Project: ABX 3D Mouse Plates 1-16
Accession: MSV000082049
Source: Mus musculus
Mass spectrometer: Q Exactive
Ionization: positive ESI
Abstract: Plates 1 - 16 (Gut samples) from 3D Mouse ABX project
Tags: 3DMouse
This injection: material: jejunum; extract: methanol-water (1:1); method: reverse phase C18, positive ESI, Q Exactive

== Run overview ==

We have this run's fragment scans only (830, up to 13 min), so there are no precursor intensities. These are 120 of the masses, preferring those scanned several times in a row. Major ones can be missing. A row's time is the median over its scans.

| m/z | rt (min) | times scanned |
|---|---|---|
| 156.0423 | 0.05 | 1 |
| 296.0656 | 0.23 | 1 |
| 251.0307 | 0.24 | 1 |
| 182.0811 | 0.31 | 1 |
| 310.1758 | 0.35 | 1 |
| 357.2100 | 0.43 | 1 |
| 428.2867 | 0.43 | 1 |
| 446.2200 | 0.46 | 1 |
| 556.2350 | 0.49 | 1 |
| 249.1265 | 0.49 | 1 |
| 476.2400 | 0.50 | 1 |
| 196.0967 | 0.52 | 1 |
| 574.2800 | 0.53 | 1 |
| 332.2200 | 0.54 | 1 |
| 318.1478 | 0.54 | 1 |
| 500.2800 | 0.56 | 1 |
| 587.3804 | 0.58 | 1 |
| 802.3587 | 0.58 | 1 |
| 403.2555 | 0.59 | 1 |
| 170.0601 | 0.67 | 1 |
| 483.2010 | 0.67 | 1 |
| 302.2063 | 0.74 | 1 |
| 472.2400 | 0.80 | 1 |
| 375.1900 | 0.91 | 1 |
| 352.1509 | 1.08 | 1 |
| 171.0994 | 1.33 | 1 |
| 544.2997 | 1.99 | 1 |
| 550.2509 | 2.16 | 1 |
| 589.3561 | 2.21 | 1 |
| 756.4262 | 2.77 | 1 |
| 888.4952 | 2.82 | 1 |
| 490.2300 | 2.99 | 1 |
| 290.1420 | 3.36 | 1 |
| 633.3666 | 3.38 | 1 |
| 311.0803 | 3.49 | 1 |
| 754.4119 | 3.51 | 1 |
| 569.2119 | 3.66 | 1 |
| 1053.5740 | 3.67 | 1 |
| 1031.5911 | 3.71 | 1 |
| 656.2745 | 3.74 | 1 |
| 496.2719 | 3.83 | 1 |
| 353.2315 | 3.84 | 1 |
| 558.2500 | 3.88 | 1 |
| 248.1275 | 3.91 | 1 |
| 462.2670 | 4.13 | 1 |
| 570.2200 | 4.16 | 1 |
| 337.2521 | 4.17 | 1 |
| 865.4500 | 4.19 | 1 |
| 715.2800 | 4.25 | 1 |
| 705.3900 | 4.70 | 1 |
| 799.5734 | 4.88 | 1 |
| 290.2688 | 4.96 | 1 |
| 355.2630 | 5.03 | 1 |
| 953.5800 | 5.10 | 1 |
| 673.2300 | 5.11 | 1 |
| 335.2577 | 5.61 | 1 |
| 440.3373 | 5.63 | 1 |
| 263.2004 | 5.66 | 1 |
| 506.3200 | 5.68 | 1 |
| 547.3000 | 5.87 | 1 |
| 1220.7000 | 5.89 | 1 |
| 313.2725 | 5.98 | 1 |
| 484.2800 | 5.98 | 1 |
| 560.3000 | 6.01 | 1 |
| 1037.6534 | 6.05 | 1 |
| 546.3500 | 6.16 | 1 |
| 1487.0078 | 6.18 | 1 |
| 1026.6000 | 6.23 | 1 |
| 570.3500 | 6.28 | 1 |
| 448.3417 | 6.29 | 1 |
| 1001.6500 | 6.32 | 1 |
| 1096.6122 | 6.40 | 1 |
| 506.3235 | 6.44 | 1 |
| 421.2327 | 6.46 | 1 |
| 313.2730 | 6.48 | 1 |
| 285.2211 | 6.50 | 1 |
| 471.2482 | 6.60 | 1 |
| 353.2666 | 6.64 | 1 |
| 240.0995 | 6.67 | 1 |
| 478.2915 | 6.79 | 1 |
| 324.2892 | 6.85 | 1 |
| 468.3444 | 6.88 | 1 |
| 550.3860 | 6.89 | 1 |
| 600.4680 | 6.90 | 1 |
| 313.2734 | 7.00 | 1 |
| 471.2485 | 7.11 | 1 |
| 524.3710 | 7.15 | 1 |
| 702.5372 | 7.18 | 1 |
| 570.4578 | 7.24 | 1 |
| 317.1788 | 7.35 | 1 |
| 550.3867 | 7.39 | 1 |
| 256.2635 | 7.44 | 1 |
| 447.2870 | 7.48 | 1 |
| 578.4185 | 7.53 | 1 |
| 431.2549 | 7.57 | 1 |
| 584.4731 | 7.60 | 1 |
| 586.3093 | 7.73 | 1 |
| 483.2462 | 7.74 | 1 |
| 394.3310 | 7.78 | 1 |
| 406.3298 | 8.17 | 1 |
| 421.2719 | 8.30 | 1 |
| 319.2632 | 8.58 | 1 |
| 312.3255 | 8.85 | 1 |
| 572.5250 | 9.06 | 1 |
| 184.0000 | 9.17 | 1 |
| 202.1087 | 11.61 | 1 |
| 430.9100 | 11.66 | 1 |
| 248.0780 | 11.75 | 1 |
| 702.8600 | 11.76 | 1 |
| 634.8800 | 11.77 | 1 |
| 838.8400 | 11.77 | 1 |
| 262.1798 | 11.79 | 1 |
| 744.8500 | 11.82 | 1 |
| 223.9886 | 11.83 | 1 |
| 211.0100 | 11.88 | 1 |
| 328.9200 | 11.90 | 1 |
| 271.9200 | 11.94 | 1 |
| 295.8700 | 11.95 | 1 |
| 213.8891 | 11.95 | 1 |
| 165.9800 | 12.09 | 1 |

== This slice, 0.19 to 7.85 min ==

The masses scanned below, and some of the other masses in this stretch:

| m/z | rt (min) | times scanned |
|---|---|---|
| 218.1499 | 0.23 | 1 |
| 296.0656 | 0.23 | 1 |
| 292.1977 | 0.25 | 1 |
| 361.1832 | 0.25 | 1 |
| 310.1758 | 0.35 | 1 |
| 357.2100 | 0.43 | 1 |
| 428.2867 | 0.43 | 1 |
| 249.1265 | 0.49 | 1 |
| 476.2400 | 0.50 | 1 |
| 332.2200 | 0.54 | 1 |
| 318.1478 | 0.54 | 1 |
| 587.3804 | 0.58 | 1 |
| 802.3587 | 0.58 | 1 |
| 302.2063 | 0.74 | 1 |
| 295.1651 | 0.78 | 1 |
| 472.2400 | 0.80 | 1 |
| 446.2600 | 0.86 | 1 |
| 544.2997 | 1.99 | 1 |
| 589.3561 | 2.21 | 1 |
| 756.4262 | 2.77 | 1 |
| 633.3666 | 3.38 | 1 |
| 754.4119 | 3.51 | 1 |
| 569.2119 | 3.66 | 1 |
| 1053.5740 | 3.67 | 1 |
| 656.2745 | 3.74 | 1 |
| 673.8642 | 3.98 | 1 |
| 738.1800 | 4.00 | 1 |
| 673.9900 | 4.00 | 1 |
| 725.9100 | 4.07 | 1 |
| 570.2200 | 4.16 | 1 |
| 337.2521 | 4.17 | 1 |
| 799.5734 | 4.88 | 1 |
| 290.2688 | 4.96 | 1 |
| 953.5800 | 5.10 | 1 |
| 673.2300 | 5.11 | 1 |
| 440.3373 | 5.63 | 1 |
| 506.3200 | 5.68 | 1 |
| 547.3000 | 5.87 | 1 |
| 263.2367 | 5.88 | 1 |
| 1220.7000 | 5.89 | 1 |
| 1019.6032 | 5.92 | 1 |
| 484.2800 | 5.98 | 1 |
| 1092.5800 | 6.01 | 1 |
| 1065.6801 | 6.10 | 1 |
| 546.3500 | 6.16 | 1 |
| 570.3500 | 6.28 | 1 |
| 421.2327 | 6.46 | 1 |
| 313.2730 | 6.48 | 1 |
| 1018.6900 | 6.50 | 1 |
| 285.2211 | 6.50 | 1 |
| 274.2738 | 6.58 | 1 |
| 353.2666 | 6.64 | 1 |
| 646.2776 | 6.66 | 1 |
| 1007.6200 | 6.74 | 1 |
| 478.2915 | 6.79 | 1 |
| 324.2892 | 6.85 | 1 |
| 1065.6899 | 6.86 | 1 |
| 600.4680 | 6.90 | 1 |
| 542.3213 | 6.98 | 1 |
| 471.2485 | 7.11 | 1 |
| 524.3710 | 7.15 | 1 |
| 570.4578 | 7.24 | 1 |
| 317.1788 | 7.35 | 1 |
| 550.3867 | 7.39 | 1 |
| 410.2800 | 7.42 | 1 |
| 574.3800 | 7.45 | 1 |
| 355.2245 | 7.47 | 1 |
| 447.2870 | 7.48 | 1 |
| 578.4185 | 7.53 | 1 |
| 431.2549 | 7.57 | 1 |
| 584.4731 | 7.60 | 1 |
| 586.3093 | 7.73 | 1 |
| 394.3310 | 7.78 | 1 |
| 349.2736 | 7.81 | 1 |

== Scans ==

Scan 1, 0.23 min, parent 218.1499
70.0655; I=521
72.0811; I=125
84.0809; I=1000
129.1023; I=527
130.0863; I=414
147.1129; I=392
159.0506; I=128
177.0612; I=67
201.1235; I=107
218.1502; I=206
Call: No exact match. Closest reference: Lys-C4:0, CCCC(=O)NC(CCCCN)C(=O)O ([M+H]+ 217.1547), shifted by +0.9952 (+N -CH). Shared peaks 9, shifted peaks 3. That gives C9H19N3O3 ([M+H]+). The formula is firmer than the structure.
Annotated peaks:
- m/z 218.1502 C9H20N3O3+ precursor
- m/z 201.1235 C9H17N2O3+ (loss of NH3)
- m/z 147.1129 C6H15N2O2+ (loss of C3H5NO)
- m/z 130.0863 C6H12NO2+ (loss of C3H8N2O)
- m/z 129.1023 C6H13N2O+ (loss of C3H7NO2)
- m/z 84.0809 C5H10N+
- m/z 72.0811 C4H10N+
- m/z 70.0655 C4H8N+

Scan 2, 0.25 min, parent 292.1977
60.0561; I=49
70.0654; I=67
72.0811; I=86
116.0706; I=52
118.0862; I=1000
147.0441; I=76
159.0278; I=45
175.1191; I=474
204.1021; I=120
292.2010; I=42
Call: Best ion formula, uncertain: C11H26N5O4+. This ion alone may not settle the call. Estimated probability 0.78.
Annotated peaks:
- m/z 292.2010 C11H26N5O4+ precursor
- m/z 175.1191 C6H15N4O2+
- m/z 118.0862 C5H12NO2+
- m/z 116.0706 C5H10NO2+
- m/z 72.0811 C4H10N+
- m/z 70.0654 C4H8N+

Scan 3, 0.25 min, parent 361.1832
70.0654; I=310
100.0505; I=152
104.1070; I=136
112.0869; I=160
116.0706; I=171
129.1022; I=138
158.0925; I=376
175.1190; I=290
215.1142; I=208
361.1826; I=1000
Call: C13H25N6O6+; most likely C13H24N6O6 as [M+H]+. No structure assigned. Estimated probability 0.93. Class: Polypeptides.
Annotated peaks:
- m/z 361.1826 C13H25N6O6+ precursor
- m/z 215.1142 C8H15N4O3+
- m/z 175.1190 C6H15N4O2+
- m/z 158.0925 C6H12N3O2+
- m/z 129.1022 C6H13N2O+
- m/z 116.0706 C5H10NO2+
- m/z 112.0869 C5H10N3+
- m/z 104.1070 C5H14NO+
- m/z 100.0505 C3H6N3O+
- m/z 70.0654 C4H8N+

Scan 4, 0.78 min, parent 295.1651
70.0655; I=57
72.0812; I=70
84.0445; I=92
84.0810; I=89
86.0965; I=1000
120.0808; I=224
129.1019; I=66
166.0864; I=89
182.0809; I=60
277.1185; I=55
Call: C15H23N2O4+; most likely C15H22N2O4 as [M+H]+. No structure assigned. Estimated probability 0.99. Class: Carboxylic acids and derivatives.
Chance of each structure for C15H22N2O4 [M+H]+:
- Ile-Tyr, CCC(C)C(N)C(=O)NC(Cc1ccc(O)cc1)C(=O)O: 27%
- H-Leu-Tyr-OH, CC(C)CC(N)C(=O)NC(Cc1ccc(O)cc1)C(=O)O: 11%
- none of these: 62%
Annotated peaks:
- m/z 182.0809 C9H12NO3+
- m/z 166.0864 C9H12NO2+
- m/z 129.1019 C6H13N2O+
- m/z 120.0808 C8H10N+
- m/z 86.0965 C5H12N+
- m/z 84.0810 C5H10N+
- m/z 84.0445 C4H6NO+
- m/z 72.0812 C4H10N+
- m/z 70.0655 C4H8N+

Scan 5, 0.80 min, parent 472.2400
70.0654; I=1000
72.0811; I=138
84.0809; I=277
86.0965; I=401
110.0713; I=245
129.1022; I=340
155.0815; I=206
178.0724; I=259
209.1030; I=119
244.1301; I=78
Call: C20H34N5O8+; most likely C20H33N5O8 as [M+H]+. No structure assigned. Estimated probability 0.93. Class: Polypeptides. This scan alone may not settle the call.
Annotated peaks:
- m/z 244.1301 C10H18N3O4+
- m/z 178.0724 C7H8N5O+
- m/z 155.0815 C7H11N2O2+
- m/z 129.1022 C6H13N2O+
- m/z 110.0713 C5H8N3+
- m/z 86.0965 C5H12N+
- m/z 84.0809 C5H10N+
- m/z 72.0811 C4H10N+
- m/z 70.0654 C4H8N+

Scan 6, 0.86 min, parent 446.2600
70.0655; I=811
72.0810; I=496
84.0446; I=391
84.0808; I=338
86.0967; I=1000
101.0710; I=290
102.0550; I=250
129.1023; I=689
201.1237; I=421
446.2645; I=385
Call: C19H36N5O7+; most likely C19H35N5O7 as [M+H]+. No structure assigned. This scan alone may not settle the call. Estimated probability 0.78.
Chance of each structure for C19H35N5O7 [M+H]+:
- CC(C)CC(NC(=O)C(CO)NC(=O)C(CCC(N)=O)NC(=O)C(N)C(C)C)C(=O)O (in silico): 7%
- CCC(C)C(NC(=O)C(CO)NC(=O)C(CCC(N)=O)NC(=O)C(N)C(C)C)C(=O)O (in silico): 4%
- none of these: 89%
Annotated peaks:
- m/z 446.2645 C19H36N5O7+ precursor
- m/z 201.1237 C9H17N2O3+
- m/z 129.1023 C6H13N2O+
- m/z 102.0550 C4H8NO2+
- m/z 101.0710 C4H9N2O+
- m/z 86.0967 C5H12N+
- m/z 84.0808 C5H10N+
- m/z 84.0446 C4H6NO+
- m/z 72.0810 C4H10N+
- m/z 70.0655 C4H8N+

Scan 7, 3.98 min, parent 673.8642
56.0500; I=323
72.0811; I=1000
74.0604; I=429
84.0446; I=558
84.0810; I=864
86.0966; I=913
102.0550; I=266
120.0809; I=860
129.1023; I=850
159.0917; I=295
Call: Fragments with one fitting formula: 159.0917 C10H11N2+, 129.1023 C6H13N2O+, 120.0809 C8H10N+, 102.0550 C4H8NO2+, 86.0966 C5H12N+, 84.0810 C5H10N+, 84.0446 C4H6NO+, 74.0604 C3H8NO+, 72.0811 C4H10N+, 56.0500 C3H6N+.

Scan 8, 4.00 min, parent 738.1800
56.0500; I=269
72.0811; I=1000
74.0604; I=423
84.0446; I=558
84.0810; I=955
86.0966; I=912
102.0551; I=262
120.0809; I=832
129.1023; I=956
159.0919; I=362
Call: Fragments with one fitting formula: 159.0919 C10H11N2+, 129.1023 C6H13N2O+, 120.0809 C8H10N+, 102.0551 C4H8NO2+, 86.0966 C5H12N+, 84.0810 C5H10N+, 84.0446 C4H6NO+, 74.0604 C3H8NO+, 72.0811 C4H10N+, 56.0500 C3H6N+. Tentative formulas, best first: C22H36N5O23+, score 0.15.

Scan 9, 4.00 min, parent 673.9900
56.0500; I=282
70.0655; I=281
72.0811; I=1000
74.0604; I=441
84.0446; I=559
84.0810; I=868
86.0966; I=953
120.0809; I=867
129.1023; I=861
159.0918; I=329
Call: Fragments with one fitting formula: 159.0918 C10H11N2+, 129.1023 C6H13N2O+, 120.0809 C8H10N+, 86.0966 C5H12N+, 84.0810 C5H10N+, 84.0446 C4H6NO+, 74.0604 C3H8NO+, 72.0811 C4H10N+, 70.0655 C4H8N+, 56.0500 C3H6N+.

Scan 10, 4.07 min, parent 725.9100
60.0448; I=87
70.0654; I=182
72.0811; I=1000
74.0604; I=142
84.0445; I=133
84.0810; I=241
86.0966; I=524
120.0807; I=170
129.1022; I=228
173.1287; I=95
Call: Fragments with one fitting formula: 173.1287 C8H17N2O2+, 129.1022 C6H13N2O+, 120.0807 C8H10N+, 86.0966 C5H12N+, 84.0810 C5H10N+, 84.0445 C4H6NO+, 74.0604 C3H8NO+, 72.0811 C4H10N+, 70.0654 C4H8N+, 60.0448 C2H6NO+.

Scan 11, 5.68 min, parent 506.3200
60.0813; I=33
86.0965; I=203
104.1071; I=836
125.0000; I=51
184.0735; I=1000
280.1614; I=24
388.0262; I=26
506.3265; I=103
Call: Fragments with one fitting formula: 104.1071 C5H14NO+, 86.0965 C5H12N+.

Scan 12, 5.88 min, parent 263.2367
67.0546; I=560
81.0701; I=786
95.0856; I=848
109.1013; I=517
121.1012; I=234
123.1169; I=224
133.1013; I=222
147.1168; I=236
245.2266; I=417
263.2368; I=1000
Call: Ion formula C18H31O+; adduct and structure open. Estimated probability 1.00. Class: Fatty Acyls.
Annotated peaks:
- m/z 263.2368 C18H31O+ precursor
- m/z 245.2266 C18H29+ (loss of H2O)
- m/z 147.1168 C11H15+
- m/z 133.1013 C10H13+
- m/z 123.1169 C9H15+
- m/z 121.1012 C9H13+
- m/z 109.1013 C8H13+
- m/z 95.0856 C7H11+
- m/z 81.0701 C6H9+
- m/z 67.0546 C5H7+

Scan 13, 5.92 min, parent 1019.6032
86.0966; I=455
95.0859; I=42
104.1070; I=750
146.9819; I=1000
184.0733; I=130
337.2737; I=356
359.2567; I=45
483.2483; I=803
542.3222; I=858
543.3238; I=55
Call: Fragments with one fitting formula: 104.1070 C5H14NO+, 86.0966 C5H12N+.

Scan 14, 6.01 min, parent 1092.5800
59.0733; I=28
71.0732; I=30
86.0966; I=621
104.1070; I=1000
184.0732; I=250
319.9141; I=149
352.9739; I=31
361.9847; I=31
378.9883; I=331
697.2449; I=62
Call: Fragments with one fitting formula: 104.1070 C5H14NO+, 86.0966 C5H12N+.

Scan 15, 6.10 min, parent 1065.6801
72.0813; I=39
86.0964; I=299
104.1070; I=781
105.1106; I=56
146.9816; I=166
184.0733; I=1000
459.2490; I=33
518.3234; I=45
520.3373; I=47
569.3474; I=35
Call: Probably LPC 18:1, C26H52NO7P, as [2M+Na]+. This ion alone may not settle the call. Estimated probability 0.71.
Annotated peaks:
- m/z 146.9816 C2H5NaO4P+
- m/z 104.1070 C5H14NO+
- m/z 86.0964 C5H12N+

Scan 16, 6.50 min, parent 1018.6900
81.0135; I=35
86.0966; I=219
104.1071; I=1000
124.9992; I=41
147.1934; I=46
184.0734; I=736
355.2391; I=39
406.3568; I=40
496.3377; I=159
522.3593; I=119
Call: Fragments with one fitting formula: 104.1071 C5H14NO+, 86.0966 C5H12N+.

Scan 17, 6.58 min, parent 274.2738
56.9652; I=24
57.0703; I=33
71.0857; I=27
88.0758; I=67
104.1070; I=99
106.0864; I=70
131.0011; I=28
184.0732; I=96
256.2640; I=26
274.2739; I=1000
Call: Losses from the precursor: H2O to 256.2640. Fragments with one fitting formula: 106.0864 C4H12NO2+, 104.1070 C5H14NO+, 88.0758 C4H10NO+, 71.0857 C5H11+, 57.0703 C4H9+.

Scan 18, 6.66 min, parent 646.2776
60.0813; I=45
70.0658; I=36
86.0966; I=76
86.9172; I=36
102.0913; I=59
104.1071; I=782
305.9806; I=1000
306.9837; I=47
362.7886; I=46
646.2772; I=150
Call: Fragments with one fitting formula: 104.1071 C5H14NO+, 102.0913 C5H12NO+, 86.0966 C5H12N+.

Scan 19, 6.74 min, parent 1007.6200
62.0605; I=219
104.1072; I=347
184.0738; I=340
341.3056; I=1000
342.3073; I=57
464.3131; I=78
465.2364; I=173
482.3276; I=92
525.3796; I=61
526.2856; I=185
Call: Fragments with one fitting formula: 104.1072 C5H14NO+, 62.0605 C2H8NO+.

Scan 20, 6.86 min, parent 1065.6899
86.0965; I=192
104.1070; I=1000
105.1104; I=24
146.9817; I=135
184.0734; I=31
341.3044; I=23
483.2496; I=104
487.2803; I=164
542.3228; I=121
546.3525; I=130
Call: Best ion formula, uncertain: C52H104N2NaO14P2+. Estimated probability 0.62.
Annotated peaks:
- m/z 146.9817 C2H5NaO4P+
- m/z 104.1070 C5H14NO+
- m/z 86.0965 C5H12N+

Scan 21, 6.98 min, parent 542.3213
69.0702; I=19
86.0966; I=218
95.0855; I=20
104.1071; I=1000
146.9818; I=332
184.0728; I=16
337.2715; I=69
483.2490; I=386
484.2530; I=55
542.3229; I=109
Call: C26H50NNaO7P+; most likely C26H50NO7P as [M+Na]+. No structure assigned. Estimated probability 0.95. Class: Glycerophospholipids.
Annotated peaks:
- m/z 542.3229 C26H50NNaO7P+ precursor
- m/z 483.2490 C23H41NaO7P+ (loss of C3H9N)
- m/z 337.2715 C19H38NaO3+
- m/z 146.9818 C2H5NaO4P+
- m/z 104.1071 C5H14NO+
- m/z 86.0966 C5H12N+

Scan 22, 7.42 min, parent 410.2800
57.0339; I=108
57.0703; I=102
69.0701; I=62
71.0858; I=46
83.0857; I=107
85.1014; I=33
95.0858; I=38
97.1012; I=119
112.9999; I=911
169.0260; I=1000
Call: Fragments with one fitting formula: 97.1012 C7H13+, 83.0857 C6H11+, 69.0701 C5H9+, 57.0703 C4H9+, 57.0339 C3H5O+.

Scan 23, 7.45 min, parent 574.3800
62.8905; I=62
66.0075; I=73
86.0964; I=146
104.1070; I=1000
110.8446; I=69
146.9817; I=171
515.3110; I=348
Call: Fragments with one fitting formula: 104.1070 C5H14NO+, 86.0964 C5H12N+.

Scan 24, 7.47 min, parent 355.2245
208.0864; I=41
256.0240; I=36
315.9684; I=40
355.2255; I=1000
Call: Best ion formula, uncertain: C21H32NaO3+. This scan alone may not settle the call.

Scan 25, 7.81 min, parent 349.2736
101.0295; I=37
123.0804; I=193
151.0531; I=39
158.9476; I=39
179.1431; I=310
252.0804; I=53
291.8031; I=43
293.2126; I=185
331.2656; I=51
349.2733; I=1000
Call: Ion formula C22H37O3+; adduct and structure open. This scan alone may not settle the call.

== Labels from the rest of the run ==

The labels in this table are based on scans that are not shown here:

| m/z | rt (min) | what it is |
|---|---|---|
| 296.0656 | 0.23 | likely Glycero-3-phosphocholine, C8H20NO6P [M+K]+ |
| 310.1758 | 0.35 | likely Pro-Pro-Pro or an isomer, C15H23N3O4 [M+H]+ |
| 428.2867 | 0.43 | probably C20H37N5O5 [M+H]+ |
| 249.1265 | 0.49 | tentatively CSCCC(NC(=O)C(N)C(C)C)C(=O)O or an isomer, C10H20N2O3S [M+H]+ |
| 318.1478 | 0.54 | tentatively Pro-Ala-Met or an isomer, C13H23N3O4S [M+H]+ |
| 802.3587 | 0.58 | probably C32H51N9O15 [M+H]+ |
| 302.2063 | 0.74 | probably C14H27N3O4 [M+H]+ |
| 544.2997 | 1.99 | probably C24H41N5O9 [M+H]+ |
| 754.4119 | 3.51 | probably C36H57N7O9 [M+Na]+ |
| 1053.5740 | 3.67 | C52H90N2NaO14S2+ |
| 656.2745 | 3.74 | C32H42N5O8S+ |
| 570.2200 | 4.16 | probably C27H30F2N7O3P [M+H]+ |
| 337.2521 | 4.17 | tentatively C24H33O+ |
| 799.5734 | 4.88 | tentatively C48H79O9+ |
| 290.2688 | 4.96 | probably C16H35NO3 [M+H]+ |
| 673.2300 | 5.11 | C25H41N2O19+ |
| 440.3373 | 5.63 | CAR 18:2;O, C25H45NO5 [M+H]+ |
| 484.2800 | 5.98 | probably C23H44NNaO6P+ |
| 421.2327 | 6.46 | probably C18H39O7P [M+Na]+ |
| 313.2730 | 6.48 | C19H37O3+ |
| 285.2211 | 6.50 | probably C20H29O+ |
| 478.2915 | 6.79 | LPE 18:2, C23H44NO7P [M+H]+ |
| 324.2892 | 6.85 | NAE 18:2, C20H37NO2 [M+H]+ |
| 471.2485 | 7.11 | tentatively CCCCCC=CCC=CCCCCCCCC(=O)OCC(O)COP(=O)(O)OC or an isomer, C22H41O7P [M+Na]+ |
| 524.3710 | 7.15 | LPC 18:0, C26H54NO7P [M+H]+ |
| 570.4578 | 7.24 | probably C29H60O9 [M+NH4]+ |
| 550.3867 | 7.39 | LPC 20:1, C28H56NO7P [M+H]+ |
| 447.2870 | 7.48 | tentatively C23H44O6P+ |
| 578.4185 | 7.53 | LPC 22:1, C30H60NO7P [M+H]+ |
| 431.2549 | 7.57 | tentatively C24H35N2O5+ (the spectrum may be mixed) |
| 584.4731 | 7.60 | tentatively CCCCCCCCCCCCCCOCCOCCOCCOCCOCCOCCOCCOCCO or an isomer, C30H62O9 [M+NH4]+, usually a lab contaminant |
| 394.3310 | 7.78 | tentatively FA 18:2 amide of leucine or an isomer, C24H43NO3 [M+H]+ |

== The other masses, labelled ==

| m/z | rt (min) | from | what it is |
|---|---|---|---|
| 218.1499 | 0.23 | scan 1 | probably C9H19N3O3 [M+H]+ |
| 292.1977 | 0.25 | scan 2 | tentatively C11H26N5O4+ |
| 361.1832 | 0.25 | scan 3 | probably C13H24N6O6 [M+H]+ |
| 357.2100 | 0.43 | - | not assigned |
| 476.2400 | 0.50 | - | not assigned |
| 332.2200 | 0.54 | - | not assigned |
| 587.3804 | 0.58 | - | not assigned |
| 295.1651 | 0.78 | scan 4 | probably C15H22N2O4 [M+H]+ |
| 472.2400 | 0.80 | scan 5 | probably C20H33N5O8 [M+H]+ |
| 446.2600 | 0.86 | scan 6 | probably C19H35N5O7 [M+H]+ |
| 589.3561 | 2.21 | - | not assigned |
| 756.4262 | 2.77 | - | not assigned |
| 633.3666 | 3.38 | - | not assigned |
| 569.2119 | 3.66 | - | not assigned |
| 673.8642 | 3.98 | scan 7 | not assigned |
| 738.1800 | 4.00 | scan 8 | not assigned |
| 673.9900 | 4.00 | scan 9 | not assigned |
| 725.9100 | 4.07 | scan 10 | not assigned |
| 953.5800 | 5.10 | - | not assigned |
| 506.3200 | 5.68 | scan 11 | not assigned |
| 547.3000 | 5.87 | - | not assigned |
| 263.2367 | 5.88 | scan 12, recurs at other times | C18H31O+ (perhaps background, or a peak's tail) |
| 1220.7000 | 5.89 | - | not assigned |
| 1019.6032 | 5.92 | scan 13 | not assigned |
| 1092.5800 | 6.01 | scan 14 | not assigned |
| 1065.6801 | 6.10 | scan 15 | likely LPC 18:1, C26H52NO7P [2M+Na]+ |
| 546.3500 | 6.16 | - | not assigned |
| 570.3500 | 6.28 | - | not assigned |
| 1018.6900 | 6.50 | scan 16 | not assigned |
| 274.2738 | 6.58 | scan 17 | not assigned |
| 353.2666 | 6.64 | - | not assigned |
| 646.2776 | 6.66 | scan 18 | not assigned |
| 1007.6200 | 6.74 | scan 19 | not assigned |
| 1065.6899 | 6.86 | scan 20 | tentatively C52H104N2NaO14P2+ |
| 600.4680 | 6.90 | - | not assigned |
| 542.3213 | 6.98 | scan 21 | probably C26H50NO7P [M+Na]+ |
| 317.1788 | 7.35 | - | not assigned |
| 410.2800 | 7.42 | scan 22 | not assigned |
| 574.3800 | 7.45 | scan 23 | not assigned |
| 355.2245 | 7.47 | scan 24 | tentatively C21H32NaO3+ |
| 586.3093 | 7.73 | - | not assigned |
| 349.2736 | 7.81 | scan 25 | probably C22H37O3+ |